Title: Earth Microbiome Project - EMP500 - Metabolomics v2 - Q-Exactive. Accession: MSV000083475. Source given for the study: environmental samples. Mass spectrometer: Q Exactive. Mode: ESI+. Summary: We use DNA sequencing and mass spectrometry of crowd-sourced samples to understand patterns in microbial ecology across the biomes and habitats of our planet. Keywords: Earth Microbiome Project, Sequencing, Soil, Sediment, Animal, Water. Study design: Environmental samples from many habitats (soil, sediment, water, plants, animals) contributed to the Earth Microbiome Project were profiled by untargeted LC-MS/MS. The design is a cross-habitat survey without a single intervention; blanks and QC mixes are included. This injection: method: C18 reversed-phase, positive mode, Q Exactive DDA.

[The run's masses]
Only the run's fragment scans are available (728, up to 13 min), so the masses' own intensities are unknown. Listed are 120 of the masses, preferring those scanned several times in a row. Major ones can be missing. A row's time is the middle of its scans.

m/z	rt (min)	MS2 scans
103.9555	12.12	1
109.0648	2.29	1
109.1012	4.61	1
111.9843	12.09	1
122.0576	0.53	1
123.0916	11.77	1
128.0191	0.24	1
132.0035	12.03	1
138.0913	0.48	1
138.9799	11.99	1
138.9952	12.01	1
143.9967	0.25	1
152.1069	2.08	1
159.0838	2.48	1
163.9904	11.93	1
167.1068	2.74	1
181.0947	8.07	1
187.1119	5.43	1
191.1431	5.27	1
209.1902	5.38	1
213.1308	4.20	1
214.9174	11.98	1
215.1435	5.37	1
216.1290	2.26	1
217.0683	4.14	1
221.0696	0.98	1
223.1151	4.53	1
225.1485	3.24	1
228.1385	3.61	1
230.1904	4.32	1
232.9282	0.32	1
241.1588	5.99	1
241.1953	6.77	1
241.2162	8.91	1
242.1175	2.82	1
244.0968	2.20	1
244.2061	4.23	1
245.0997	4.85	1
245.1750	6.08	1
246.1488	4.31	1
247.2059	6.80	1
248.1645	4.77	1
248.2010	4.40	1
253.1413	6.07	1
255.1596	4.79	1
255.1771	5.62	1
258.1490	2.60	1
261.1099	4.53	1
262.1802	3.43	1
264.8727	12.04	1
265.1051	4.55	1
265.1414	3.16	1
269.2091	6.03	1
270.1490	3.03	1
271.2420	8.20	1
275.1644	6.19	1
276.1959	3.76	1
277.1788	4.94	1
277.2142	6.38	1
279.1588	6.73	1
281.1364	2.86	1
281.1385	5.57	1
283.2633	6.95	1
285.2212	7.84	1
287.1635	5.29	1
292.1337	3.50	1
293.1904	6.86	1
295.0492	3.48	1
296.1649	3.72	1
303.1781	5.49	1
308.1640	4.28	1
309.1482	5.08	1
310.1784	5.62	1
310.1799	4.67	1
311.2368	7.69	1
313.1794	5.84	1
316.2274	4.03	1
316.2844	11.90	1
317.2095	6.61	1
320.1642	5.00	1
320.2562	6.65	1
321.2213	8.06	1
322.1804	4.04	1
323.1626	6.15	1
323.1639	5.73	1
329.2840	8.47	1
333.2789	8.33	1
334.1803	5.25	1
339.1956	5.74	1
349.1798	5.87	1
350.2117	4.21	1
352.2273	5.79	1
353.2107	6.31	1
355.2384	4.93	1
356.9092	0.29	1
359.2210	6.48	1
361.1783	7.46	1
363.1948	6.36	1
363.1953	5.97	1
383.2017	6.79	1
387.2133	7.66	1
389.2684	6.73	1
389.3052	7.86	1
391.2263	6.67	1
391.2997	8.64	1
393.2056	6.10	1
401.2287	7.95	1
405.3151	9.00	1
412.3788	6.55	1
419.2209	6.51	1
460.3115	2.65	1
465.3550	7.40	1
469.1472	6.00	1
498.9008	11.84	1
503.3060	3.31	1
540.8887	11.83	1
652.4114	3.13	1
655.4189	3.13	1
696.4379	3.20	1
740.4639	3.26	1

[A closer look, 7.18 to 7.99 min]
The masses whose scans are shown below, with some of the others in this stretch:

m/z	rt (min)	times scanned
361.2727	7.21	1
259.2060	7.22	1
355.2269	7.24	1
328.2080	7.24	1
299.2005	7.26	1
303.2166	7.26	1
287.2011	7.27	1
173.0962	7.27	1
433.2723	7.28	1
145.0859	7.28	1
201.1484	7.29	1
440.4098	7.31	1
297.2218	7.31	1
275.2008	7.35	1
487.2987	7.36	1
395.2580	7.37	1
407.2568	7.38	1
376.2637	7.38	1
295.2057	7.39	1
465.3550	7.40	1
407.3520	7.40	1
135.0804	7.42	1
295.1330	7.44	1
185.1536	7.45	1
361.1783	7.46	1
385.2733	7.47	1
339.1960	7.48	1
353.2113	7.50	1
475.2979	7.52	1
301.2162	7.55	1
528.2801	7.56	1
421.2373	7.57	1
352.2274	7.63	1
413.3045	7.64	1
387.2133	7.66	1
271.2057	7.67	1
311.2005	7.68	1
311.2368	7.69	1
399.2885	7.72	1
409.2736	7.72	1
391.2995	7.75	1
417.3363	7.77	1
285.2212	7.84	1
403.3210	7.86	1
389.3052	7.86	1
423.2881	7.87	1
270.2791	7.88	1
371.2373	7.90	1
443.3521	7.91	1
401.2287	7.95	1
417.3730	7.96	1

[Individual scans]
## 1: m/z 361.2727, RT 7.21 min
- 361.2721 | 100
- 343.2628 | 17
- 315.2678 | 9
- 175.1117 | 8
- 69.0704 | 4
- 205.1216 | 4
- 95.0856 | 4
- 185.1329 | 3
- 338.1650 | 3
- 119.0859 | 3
Best ion formula, uncertain: C23H37O3+.
Peak assignments:
69.0704 = C5H9+
95.0856 = C7H11+
119.0859 = C9H11+
175.1117 = C12H15O+
185.1329 = C14H17+
205.1216 = C13H17O2+
315.2678 = C22H35O+ (CH2O2 lost)
343.2628 = C23H35O2+ (H2O lost)
361.2721 = C23H37O3+ (precursor)

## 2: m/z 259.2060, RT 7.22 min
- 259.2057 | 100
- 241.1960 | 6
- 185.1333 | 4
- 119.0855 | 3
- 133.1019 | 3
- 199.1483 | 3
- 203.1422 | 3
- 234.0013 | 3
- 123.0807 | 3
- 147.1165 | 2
Ion formula C18H27O+; adduct and structure open.
Peak assignments:
119.0855 = C9H11+
123.0807 = C8H11O+
133.1019 = C10H13+
147.1165 = C11H15+
185.1333 = C14H17+ (C4H10O lost)
199.1483 = C15H19+ (C3H8O lost)
203.1422 = C14H19O+ (C4H8 lost)
241.1960 = C18H25+ (H2O lost)
259.2057 = C18H27O+ (precursor)

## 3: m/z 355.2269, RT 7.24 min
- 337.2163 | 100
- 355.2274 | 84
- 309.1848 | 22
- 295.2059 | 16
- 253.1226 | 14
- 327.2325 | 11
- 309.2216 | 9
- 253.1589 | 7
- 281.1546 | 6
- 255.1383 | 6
Ion formula C23H31O3+; adduct and structure open.
Peak assignments:
253.1226 = C17H17O2+
253.1589 = C18H21O+
255.1383 = C17H19O2+
281.1546 = C19H21O2+ (C4H10O lost)
295.2059 = C21H27O+ (C2H4O2 lost)
309.1848 = C21H25O2+ (C2H6O lost)
309.2216 = C22H29O+ (CH2O2 lost)
327.2325 = C22H31O2+ (CO lost)
337.2163 = C23H29O2+ (H2O lost)
355.2274 = C23H31O3+ (precursor)

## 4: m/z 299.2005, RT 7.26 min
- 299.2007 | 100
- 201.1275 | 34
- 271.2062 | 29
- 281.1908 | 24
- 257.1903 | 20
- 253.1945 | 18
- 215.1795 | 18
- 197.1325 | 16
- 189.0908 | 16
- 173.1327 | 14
Ion formula C20H27O2+; adduct and structure open.
Peak assignments:
173.1327 = C13H17+
189.0908 = C12H13O2+
197.1325 = C15H17+
201.1275 = C14H17O+ (C6H10O lost)
215.1795 = C16H23+ (C4H4O2 lost)
253.1945 = C19H25+ (CH2O2 lost)
257.1903 = C18H25O+ (C2H2O lost)
271.2062 = C19H27O+ (CO lost)
281.1908 = C20H25O+ (H2O lost)
299.2007 = C20H27O2+ (precursor)

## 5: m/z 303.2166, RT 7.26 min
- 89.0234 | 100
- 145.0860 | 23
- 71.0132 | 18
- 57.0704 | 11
Tentatively dibutyl 2-butoxybutanedioate, CCCCOC(=O)CC(OCCCC)C(=O)OCCCC (C16H30O5, [M+H]+).
Structure candidates for C16H30O5 [M+H]+, most likely first:
dibutyl 2-butoxybutanedioate, CCCCOC(=O)CC(OCCCC)C(=O)OCCCC, p=60%
bis(2-methylpropyl) 2-(2-methylpropoxy)butanedioate, CC(C)COC(=O)CC(OCC(C)C)C(=O)OCC(C)C, p=9%
something else, p=31%
Peak assignments:
57.0704 = C4H9+
71.0132 = C3H3O2+
89.0234 = C3H5O3+
145.0860 = C7H13O3+

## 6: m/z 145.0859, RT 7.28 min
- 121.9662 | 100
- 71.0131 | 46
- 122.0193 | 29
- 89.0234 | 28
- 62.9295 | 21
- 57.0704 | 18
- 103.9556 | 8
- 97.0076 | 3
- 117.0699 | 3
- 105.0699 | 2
Likely formula C7H12O3 ([M+H]+, ion C7H13O3+). Some main peaks are unassigned, so the spectrum may be mixed.

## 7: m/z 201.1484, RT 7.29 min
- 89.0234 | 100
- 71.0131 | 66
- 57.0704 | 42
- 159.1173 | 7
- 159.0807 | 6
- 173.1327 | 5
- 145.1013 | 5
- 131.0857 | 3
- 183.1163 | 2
Likely formula C11H20O3 ([M+H]+, ion C11H21O3+).
Structure candidates for C11H20O3 [M+H]+, most likely first:
octyl 3-oxopropanoate, CCCCCCCCOC(=O)CC=O, p=11%
butyl 3-butoxyprop-2-enoate, CCCCOC=CC(=O)OCCCC, p=9%
something else, p=80%
Peak assignments:
57.0704 = C4H9+
71.0131 = C3H3O2+
89.0234 = C3H5O3+

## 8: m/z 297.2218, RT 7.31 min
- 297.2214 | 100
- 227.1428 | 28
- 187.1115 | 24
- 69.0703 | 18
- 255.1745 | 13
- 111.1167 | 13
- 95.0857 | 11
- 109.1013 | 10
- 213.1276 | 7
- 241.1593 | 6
Best ion formula, uncertain: C21H29O+.
Peak assignments:
69.0703 = C5H9+
95.0857 = C7H11+
109.1013 = C8H13+
111.1167 = C8H15+
187.1115 = C13H15O+
213.1276 = C15H17O+ (C6H12 lost)
227.1428 = C16H19O+ (C5H10 lost)
241.1593 = C17H21O+ (C4H8 lost)
255.1745 = C18H23O+ (C3H6 lost)
297.2214 = C21H29O+ (precursor)

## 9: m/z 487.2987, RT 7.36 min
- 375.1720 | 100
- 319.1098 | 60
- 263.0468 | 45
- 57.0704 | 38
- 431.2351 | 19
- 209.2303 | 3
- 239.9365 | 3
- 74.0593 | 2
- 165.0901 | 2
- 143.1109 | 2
Tentatively CC(C)(C)c1cc2c(c(C(C)(C)C)c1)OP(=O)(O)Oc1c(cc(C(C)(C)C)cc1C(C)(C)C)C2 (C29H43O4P, [M+H]+).
Structure candidates for C29H43O4P [M+H]+, most likely first:
CC(C)(C)c1cc2c(c(C(C)(C)C)c1)OP(=O)(O)Oc1c(cc(C(C)(C)C)cc1C(C)(C)C)C2, p=53%
CC(C)(C)c1ccc2c(C(C)(C)C)c1Cc1c(C(C)(C)C)ccc(c1C(C)(C)C)OP(=O)(O)O2, p=4%
COP1(=O)Oc2c(cc(C(C)(C)C)cc2C(C)(C)C)-c2cc(C(C)(C)C)cc(C(C)(C)C)c2O1, p=4%
CC(C)(C)c1cc2c(c(C(C)(C)C)c1)Cc1c(cc(C(C)(C)C)cc1C(C)(C)C)OP(=O)(O)O2, p=4%
something else, p=35%
Peak assignments:
57.0704 = C4H9+
263.0468 = C13H12O4P+
319.1098 = C17H20O4P+
375.1720 = C21H28O4P+
431.2351 = C25H36O4P+ (C4H8 lost)

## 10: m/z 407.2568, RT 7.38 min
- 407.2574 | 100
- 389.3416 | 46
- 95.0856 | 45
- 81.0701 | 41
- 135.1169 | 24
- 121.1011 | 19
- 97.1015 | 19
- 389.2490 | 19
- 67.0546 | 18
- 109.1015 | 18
Best ion formula, uncertain: C25H36NaO3+. Another ion of the same compound would help confirm this.
Peak assignments:
67.0546 = C5H7+
81.0701 = C6H9+
95.0856 = C7H11+
97.1015 = C7H13+
109.1015 = C8H13+
121.1011 = C9H13+
135.1169 = C10H15+
407.2574 = C25H36NaO3+ (precursor)

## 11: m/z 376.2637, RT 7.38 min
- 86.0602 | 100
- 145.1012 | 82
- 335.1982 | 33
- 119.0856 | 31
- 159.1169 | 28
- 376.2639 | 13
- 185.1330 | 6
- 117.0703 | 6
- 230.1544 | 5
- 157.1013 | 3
Best ion formula, uncertain: C26H34NO+.
Peak assignments:
86.0602 = C4H8NO+
117.0703 = C9H9+
119.0856 = C9H11+
145.1012 = C11H13+
159.1169 = C12H15+
185.1330 = C14H17+
230.1544 = C15H20NO+
376.2639 = C26H34NO+ (precursor)

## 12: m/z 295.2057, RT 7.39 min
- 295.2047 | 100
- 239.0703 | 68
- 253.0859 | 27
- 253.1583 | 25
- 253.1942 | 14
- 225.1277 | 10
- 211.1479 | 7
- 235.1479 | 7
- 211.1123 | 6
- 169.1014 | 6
Best ion formula, uncertain: C21H27O+.

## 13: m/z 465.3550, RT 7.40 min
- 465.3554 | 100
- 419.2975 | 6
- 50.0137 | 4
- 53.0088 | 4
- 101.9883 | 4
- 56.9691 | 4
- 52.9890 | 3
Best ion formula, uncertain: C26H50NaO5+. Another ion of the same compound would help confirm this.

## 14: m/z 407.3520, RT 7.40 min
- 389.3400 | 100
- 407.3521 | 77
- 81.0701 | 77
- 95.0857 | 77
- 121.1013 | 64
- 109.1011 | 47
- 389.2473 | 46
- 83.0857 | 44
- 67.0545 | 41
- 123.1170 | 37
Ion formula C26H47O3+; adduct and structure open.
Peak assignments:
67.0545 = C5H7+
81.0701 = C6H9+
83.0857 = C6H11+
95.0857 = C7H11+
109.1011 = C8H13+
121.1013 = C9H13+
123.1170 = C9H15+
407.3521 = C26H47O3+ (precursor)

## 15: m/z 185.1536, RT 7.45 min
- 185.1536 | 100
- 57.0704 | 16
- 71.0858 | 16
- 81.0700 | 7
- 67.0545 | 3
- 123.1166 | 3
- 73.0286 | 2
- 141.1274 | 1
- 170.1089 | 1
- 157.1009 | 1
Ion formula C11H21O2+; adduct and structure open.
Peak assignments:
57.0704 = C4H9+
67.0545 = C5H7+
71.0858 = C5H11+
73.0286 = C3H5O2+
81.0700 = C6H9+
123.1166 = C9H15+ (C2H6O2 lost)
141.1274 = C9H17O+ (C2H4O lost)
185.1536 = C11H21O2+ (precursor)

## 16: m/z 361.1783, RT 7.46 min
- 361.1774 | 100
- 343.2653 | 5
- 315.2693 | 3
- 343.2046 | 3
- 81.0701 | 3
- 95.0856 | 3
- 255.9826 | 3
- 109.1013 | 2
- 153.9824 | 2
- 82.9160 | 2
Ion formula C22H26NaO3+; adduct and structure open. Another ion of the same compound would help confirm this.

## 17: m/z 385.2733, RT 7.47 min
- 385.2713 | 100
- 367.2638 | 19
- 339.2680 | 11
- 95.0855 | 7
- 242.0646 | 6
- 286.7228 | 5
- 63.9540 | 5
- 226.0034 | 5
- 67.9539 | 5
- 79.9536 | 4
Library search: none. Formula candidates: C25H37O3+ 0.92. Under C25H37O3+: assigned product ions: 367.2638 C25H35O2+, 339.2680 C24H35O+, 95.0855 C7H11+. Losses from the precursor: H2O to 367.2638, CH2O2 to 339.2680.

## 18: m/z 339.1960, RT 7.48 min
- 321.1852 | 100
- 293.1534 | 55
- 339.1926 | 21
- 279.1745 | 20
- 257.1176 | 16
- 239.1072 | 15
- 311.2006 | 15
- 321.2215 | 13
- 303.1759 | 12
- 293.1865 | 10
Ion formula C22H27O3+; adduct and structure open.
Peak assignments:
239.1072 = C16H15O2+
257.1176 = C16H17O3+ (C6H10 lost)
279.1745 = C20H23O+ (C2H4O2 lost)
293.1534 = C20H21O2+ (C2H6O lost)
311.2006 = C21H27O2+ (CO lost)
321.1852 = C22H25O2+ (H2O lost)
339.1926 = C22H27O3+ (precursor)

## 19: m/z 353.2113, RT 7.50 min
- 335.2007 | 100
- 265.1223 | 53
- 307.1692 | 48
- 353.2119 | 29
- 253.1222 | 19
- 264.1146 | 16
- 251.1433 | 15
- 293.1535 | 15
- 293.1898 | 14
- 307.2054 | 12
Ion formula C23H29O3+; adduct and structure open.
Peak assignments:
251.1433 = C18H19O+
253.1222 = C17H17O2+
264.1146 = C18H16O2+•
265.1223 = C18H17O2+ (C5H12O lost)
293.1535 = C20H21O2+ (C3H8O lost)
293.1898 = C21H25O+ (C2H4O2 lost)
307.1692 = C21H23O2+ (C2H6O lost)
307.2054 = C22H27O+ (CH2O2 lost)
335.2007 = C23H27O2+ (H2O lost)
353.2119 = C23H29O3+ (precursor)

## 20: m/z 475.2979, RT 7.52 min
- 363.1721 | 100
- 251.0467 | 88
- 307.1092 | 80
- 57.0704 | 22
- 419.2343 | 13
Tentatively bis(2,4-ditert-butylphenyl) hydrogen phosphate, CC(C)(C)c1ccc(OP(=O)(O)Oc2ccc(C(C)(C)C)cc2C(C)(C)C)c(C(C)(C)C)c1 (C28H43O4P, [M+H]+). Likely class: Organic phosphoric acids and derivatives.
Structure candidates for C28H43O4P [M+H]+, most likely first:
bis(2,4-ditert-butylphenyl) hydrogen phosphate, CC(C)(C)c1ccc(OP(=O)(O)Oc2ccc(C(C)(C)C)cc2C(C)(C)C)c(C(C)(C)C)c1, p=59%
something else, p=41%
Peak assignments:
57.0704 = C4H9+
251.0467 = C12H12O4P+
307.1092 = C16H20O4P+
363.1721 = C20H28O4P+
419.2343 = C24H36O4P+ (C4H8 lost)

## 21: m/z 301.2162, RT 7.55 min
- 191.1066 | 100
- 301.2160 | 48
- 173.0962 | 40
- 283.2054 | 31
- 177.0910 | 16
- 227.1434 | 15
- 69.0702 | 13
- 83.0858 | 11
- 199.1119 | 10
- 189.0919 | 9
Ion formula C20H29O2+; adduct and structure open.
Peak assignments:
69.0702 = C5H9+
83.0858 = C6H11+
173.0962 = C12H13O+
177.0910 = C11H13O2+
189.0919 = C12H13O2+
191.1066 = C12H15O2+
199.1119 = C14H15O+
227.1434 = C16H19O+ (C4H10O lost)
283.2054 = C20H27O+ (H2O lost)
301.2160 = C20H29O2+ (precursor)

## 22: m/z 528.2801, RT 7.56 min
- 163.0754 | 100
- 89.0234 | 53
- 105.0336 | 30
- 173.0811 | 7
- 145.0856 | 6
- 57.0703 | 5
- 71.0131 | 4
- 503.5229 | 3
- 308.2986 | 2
Best ion formula, uncertain: C26H42NO10+.
Peak assignments:
57.0703 = C4H9+
89.0234 = C3H5O3+
105.0336 = C7H5O+
145.0856 = C7H13O3+
163.0754 = C10H11O2+
173.0811 = C8H13O4+

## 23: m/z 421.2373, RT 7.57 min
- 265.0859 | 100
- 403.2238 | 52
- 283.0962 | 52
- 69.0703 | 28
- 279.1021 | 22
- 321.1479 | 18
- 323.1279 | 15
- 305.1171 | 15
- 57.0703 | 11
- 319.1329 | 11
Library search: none. No confident formula. Fragments with one fitting formula: 69.0703 C5H9+, 57.0703 C4H9+.

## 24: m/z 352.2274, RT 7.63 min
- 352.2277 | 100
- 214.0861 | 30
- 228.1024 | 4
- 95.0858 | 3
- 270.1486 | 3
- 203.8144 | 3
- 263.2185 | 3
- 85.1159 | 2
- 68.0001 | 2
Best ion formula, uncertain: C23H30NO2+.
Peak assignments:
95.0858 = C7H11+
214.0861 = C13H12NO2+
228.1024 = C14H14NO2+
270.1486 = C17H20NO2+ (C6H10 lost)
352.2277 = C23H30NO2+ (precursor)

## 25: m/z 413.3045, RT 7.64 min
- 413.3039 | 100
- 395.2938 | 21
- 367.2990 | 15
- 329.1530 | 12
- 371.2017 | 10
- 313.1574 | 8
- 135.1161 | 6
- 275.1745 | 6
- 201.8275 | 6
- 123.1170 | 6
Ion formula C27H41O3+; adduct and structure open.
Structure candidates for C27H40O3 [M+H]+, most likely first:
Delta(1),Delta(7)-dafachronic acid, CC(CCCC(C)C1CCC2C3=CCC4CC(=O)C=CC4(C)C3CCC21C)C(=O)O, p=5%
CC(C)=CC1C2OCC34CCC5C(CC=C6CC(O)CCC65C)C3CC(O2)C4C1C, p=4%
CC(C)C(O)CCC(C)C1CCC2C3C=CC4=CC(=O)C5OC5C4(C)C3CCC12C, p=4%
something else, p=87%
Peak assignments:
123.1170 = C9H15+
135.1161 = C10H15+
367.2990 = C26H39O+ (CH2O2 lost)
395.2938 = C27H39O2+ (H2O lost)
413.3039 = C27H41O3+ (precursor)

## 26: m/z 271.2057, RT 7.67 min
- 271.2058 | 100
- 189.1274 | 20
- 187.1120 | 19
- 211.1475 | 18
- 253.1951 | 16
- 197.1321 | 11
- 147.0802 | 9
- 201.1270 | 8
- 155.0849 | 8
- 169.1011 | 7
Ion formula C19H27O+; adduct and structure open.
Peak assignments:
147.0802 = C10H11O+
155.0849 = C12H11+
169.1011 = C13H13+
187.1120 = C13H15O+ (C6H12 lost)
189.1274 = C13H17O+ (C6H10 lost)
197.1321 = C15H17+ (C4H10O lost)
201.1270 = C14H17O+ (C5H10 lost)
211.1475 = C16H19+ (C3H8O lost)
253.1951 = C19H25+ (H2O lost)
271.2058 = C19H27O+ (precursor)

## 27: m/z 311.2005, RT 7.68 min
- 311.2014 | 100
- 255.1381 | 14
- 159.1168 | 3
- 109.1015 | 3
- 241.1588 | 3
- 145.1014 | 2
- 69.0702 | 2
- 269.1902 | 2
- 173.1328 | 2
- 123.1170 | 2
Likely formula C21H26O2 ([M+H]+, ion C21H27O2+).
Peak assignments:
69.0702 = C5H9+
109.1015 = C8H13+
123.1170 = C9H15+
145.1014 = C11H13+
159.1168 = C12H15+
173.1328 = C13H17+
241.1588 = C17H21O+ (C4H6O lost)
255.1381 = C17H19O2+ (C4H8 lost)
269.1902 = C19H25O+ (C2H2O lost)
311.2014 = C21H27O2+ (precursor)

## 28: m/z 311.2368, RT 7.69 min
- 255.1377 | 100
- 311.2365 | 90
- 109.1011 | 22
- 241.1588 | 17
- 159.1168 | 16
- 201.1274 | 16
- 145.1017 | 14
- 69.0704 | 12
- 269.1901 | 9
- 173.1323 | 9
Best ion formula, uncertain: C22H31O+.

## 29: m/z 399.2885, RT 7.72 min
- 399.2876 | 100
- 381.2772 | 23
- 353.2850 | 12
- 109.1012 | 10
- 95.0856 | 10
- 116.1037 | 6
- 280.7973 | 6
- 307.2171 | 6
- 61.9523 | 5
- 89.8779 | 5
Best ion formula, uncertain: C26H39O3+.

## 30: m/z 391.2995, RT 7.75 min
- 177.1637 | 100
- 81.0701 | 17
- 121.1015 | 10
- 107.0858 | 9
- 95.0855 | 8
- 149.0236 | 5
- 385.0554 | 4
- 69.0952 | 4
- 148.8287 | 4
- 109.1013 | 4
Best ion formula, uncertain: C28H39O+. Another ion of the same compound would help confirm this.
Peak assignments:
81.0701 = C6H9+
95.0855 = C7H11+
107.0858 = C8H11+
109.1013 = C8H13+
121.1015 = C9H13+
177.1637 = C13H21+

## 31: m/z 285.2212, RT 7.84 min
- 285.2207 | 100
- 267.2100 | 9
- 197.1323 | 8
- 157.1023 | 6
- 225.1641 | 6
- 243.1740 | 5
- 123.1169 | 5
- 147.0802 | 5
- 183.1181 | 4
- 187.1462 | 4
Ion formula C20H29O+; adduct and structure open.
Structure candidates for C20H28O [M+H]+, most likely first:
CC(C)c1ccc2c(c1)C=CC1C2(C)CCC(O)C1(C)C, p=7%
deoxybuddlejone, CC(C)C1=CC=C2C(=CCC3C(C)(C)CCCC23C)C1=O, p=4%
something else, p=89%
Peak assignments:
123.1169 = C9H15+
147.0802 = C10H11O+
197.1323 = C15H17+ (C5H12O lost)
225.1641 = C17H21+ (C3H8O lost)
243.1740 = C17H23O+ (C3H6 lost)
267.2100 = C20H27+ (H2O lost)
285.2207 = C20H29O+ (precursor)

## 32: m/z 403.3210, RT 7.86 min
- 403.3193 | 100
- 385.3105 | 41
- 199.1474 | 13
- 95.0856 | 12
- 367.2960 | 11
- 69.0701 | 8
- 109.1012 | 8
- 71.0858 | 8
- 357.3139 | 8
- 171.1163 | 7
Ion formula C26H43O3+; adduct and structure open.
Structure candidates, most likely first:
CCCCCCCCCC=CCCCC=CCCC1C=CC(CCCC(=O)O)OO1 as [M+H-H2O]+, p=6%
CC(C)CCCC(C)C1CCC2C3=C(CCC21C)C1(C)CCC(O)CC1C(=O)O3 as [M+H]+, p=5%
something else, p=89%
Peak assignments:
69.0701 = C5H9+
71.0858 = C5H11+
95.0856 = C7H11+
109.1012 = C8H13+
171.1163 = C13H15+
199.1474 = C15H19+
385.3105 = C26H41O2+ (H2O lost)
403.3193 = C26H43O3+ (precursor)

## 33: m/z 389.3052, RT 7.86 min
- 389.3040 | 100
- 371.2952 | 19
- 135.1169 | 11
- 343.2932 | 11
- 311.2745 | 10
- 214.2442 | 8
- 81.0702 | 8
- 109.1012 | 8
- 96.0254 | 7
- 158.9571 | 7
Ion formula C25H41O3+; adduct and structure open.
Structure candidates for C25H40O3 [M+H]+, most likely first:
COC(=O)CCC(C)C1CCC2C3CCC4CCCCC4(C)C3C3OC3C12C, p=20%
CC1C(O)CCC2(C)C1CCC1(C)C3CCC4(C(=O)O)CCCC4C3CCC21, p=6%
something else, p=74%
Peak assignments:
81.0702 = C6H9+
109.1012 = C8H13+
135.1169 = C10H15+
311.2745 = C23H35+ (C2H6O3 lost)
371.2952 = C25H39O2+ (H2O lost)
389.3040 = C25H41O3+ (precursor)

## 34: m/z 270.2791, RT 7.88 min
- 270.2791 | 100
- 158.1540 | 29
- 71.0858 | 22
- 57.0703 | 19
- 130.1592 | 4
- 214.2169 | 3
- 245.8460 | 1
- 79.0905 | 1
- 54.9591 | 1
Likely formula C17H35NO ([M+H]+, ion C17H36NO+).
Structure candidates for C17H35NO [M+H]+, most likely first:
N,N-bis(2-ethylhexyl)formamide, CCCCC(CC)CN(C=O)CC(CC)CCCC, p=28%
N,N-dioctylformamide, CCCCCCCCN(C=O)CCCCCCCC, p=6%
N-octylnonanamide, CCCCCCCCNC(=O)CCCCCCCC, p=4%
something else, p=62%
Peak assignments:
57.0703 = C4H9+
71.0858 = C5H11+
130.1592 = C8H20N+
158.1540 = C9H20NO+
214.2169 = C13H28NO+ (C4H8 lost)
270.2791 = C17H36NO+ (precursor)

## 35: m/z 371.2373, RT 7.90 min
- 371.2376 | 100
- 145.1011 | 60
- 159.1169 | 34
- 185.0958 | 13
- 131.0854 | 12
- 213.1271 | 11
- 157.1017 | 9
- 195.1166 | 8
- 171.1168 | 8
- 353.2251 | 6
Best ion formula, uncertain: C27H31O+.
Peak assignments:
131.0854 = C10H11+
145.1011 = C11H13+
157.1017 = C12H13+
159.1169 = C12H15+
171.1168 = C13H15+
185.0958 = C13H13O+
195.1166 = C15H15+
213.1271 = C15H17O+
371.2376 = C27H31O+ (precursor)

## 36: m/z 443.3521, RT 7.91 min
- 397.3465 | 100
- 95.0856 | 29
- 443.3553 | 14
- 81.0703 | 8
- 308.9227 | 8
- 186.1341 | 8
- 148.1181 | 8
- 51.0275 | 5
Ion formula C29H47O3+; adduct and structure open.
Peak assignments:
81.0703 = C6H9+
95.0856 = C7H11+
397.3465 = C28H45O+ (CH2O2 lost)
443.3553 = C29H47O3+ (precursor)

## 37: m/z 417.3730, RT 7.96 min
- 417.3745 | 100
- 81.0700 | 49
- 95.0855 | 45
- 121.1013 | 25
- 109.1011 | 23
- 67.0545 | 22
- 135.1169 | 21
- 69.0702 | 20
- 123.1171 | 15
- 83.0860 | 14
Ion formula C28H49O2+; adduct and structure open.
Peak assignments:
67.0545 = C5H7+
69.0702 = C5H9+
81.0700 = C6H9+
83.0860 = C6H11+
95.0855 = C7H11+
109.1011 = C8H13+
121.1013 = C9H13+
123.1171 = C9H15+
135.1169 = C10H15+
417.3745 = C28H49O2+ (precursor)

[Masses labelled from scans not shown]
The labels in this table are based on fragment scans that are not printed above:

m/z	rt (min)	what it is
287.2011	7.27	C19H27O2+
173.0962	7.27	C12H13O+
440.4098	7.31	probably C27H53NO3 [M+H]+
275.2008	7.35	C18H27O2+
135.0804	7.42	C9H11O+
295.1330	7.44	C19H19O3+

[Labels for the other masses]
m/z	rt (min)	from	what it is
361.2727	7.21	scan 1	tentatively C23H37O3+
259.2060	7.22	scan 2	C18H27O+
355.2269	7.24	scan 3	C23H31O3+
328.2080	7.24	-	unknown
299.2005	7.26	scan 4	C20H27O2+
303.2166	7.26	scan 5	tentatively dibutyl 2-butoxybutanedioate, C16H30O5 [M+H]+, usually a lab contaminant
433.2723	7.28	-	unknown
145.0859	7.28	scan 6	probably C7H12O3 [M+H]+ (the spectrum may be mixed)
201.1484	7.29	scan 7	probably C11H20O3 [M+H]+
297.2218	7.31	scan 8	tentatively C21H29O+
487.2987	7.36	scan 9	tentatively CC(C)(C)c1cc2c(c(C(C)(C)C)c1)OP(=O)(O)Oc1c(cc(C(C)(C)C)cc1C(C)(C)C)C2, C29H43O4P [M+H]+, usually a lab contaminant
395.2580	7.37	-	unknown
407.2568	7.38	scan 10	tentatively C25H36NaO3+
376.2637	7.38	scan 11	tentatively C26H34NO+
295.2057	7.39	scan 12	tentatively C21H27O+
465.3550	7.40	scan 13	tentatively C26H50NaO5+
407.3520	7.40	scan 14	C26H47O3+
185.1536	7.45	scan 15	C11H21O2+
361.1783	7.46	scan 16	probably C22H26NaO3+
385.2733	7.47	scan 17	unknown
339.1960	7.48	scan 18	C22H27O3+
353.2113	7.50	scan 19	C23H29O3+
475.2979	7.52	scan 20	tentatively bis(2,4-ditert-butylphenyl) hydrogen phosphate, C28H43O4P [M+H]+, usually a lab contaminant
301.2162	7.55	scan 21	C20H29O2+
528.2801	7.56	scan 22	tentatively C26H42NO10+
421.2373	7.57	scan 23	unknown
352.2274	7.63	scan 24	tentatively C23H30NO2+
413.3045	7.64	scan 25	C27H41O3+
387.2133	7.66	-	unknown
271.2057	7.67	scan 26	C19H27O+
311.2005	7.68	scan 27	probably C21H26O2 [M+H]+
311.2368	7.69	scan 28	tentatively C22H31O+
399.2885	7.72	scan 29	tentatively C26H39O3+
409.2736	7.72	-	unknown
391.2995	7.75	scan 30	tentatively C28H39O+
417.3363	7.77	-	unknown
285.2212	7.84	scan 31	C20H29O+
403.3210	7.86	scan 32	C26H43O3+
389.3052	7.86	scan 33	C25H41O3+
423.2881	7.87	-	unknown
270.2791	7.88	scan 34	probably C17H35NO [M+H]+
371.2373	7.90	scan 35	tentatively C27H31O+
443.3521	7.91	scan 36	C29H47O3+
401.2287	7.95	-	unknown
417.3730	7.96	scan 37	C28H49O2+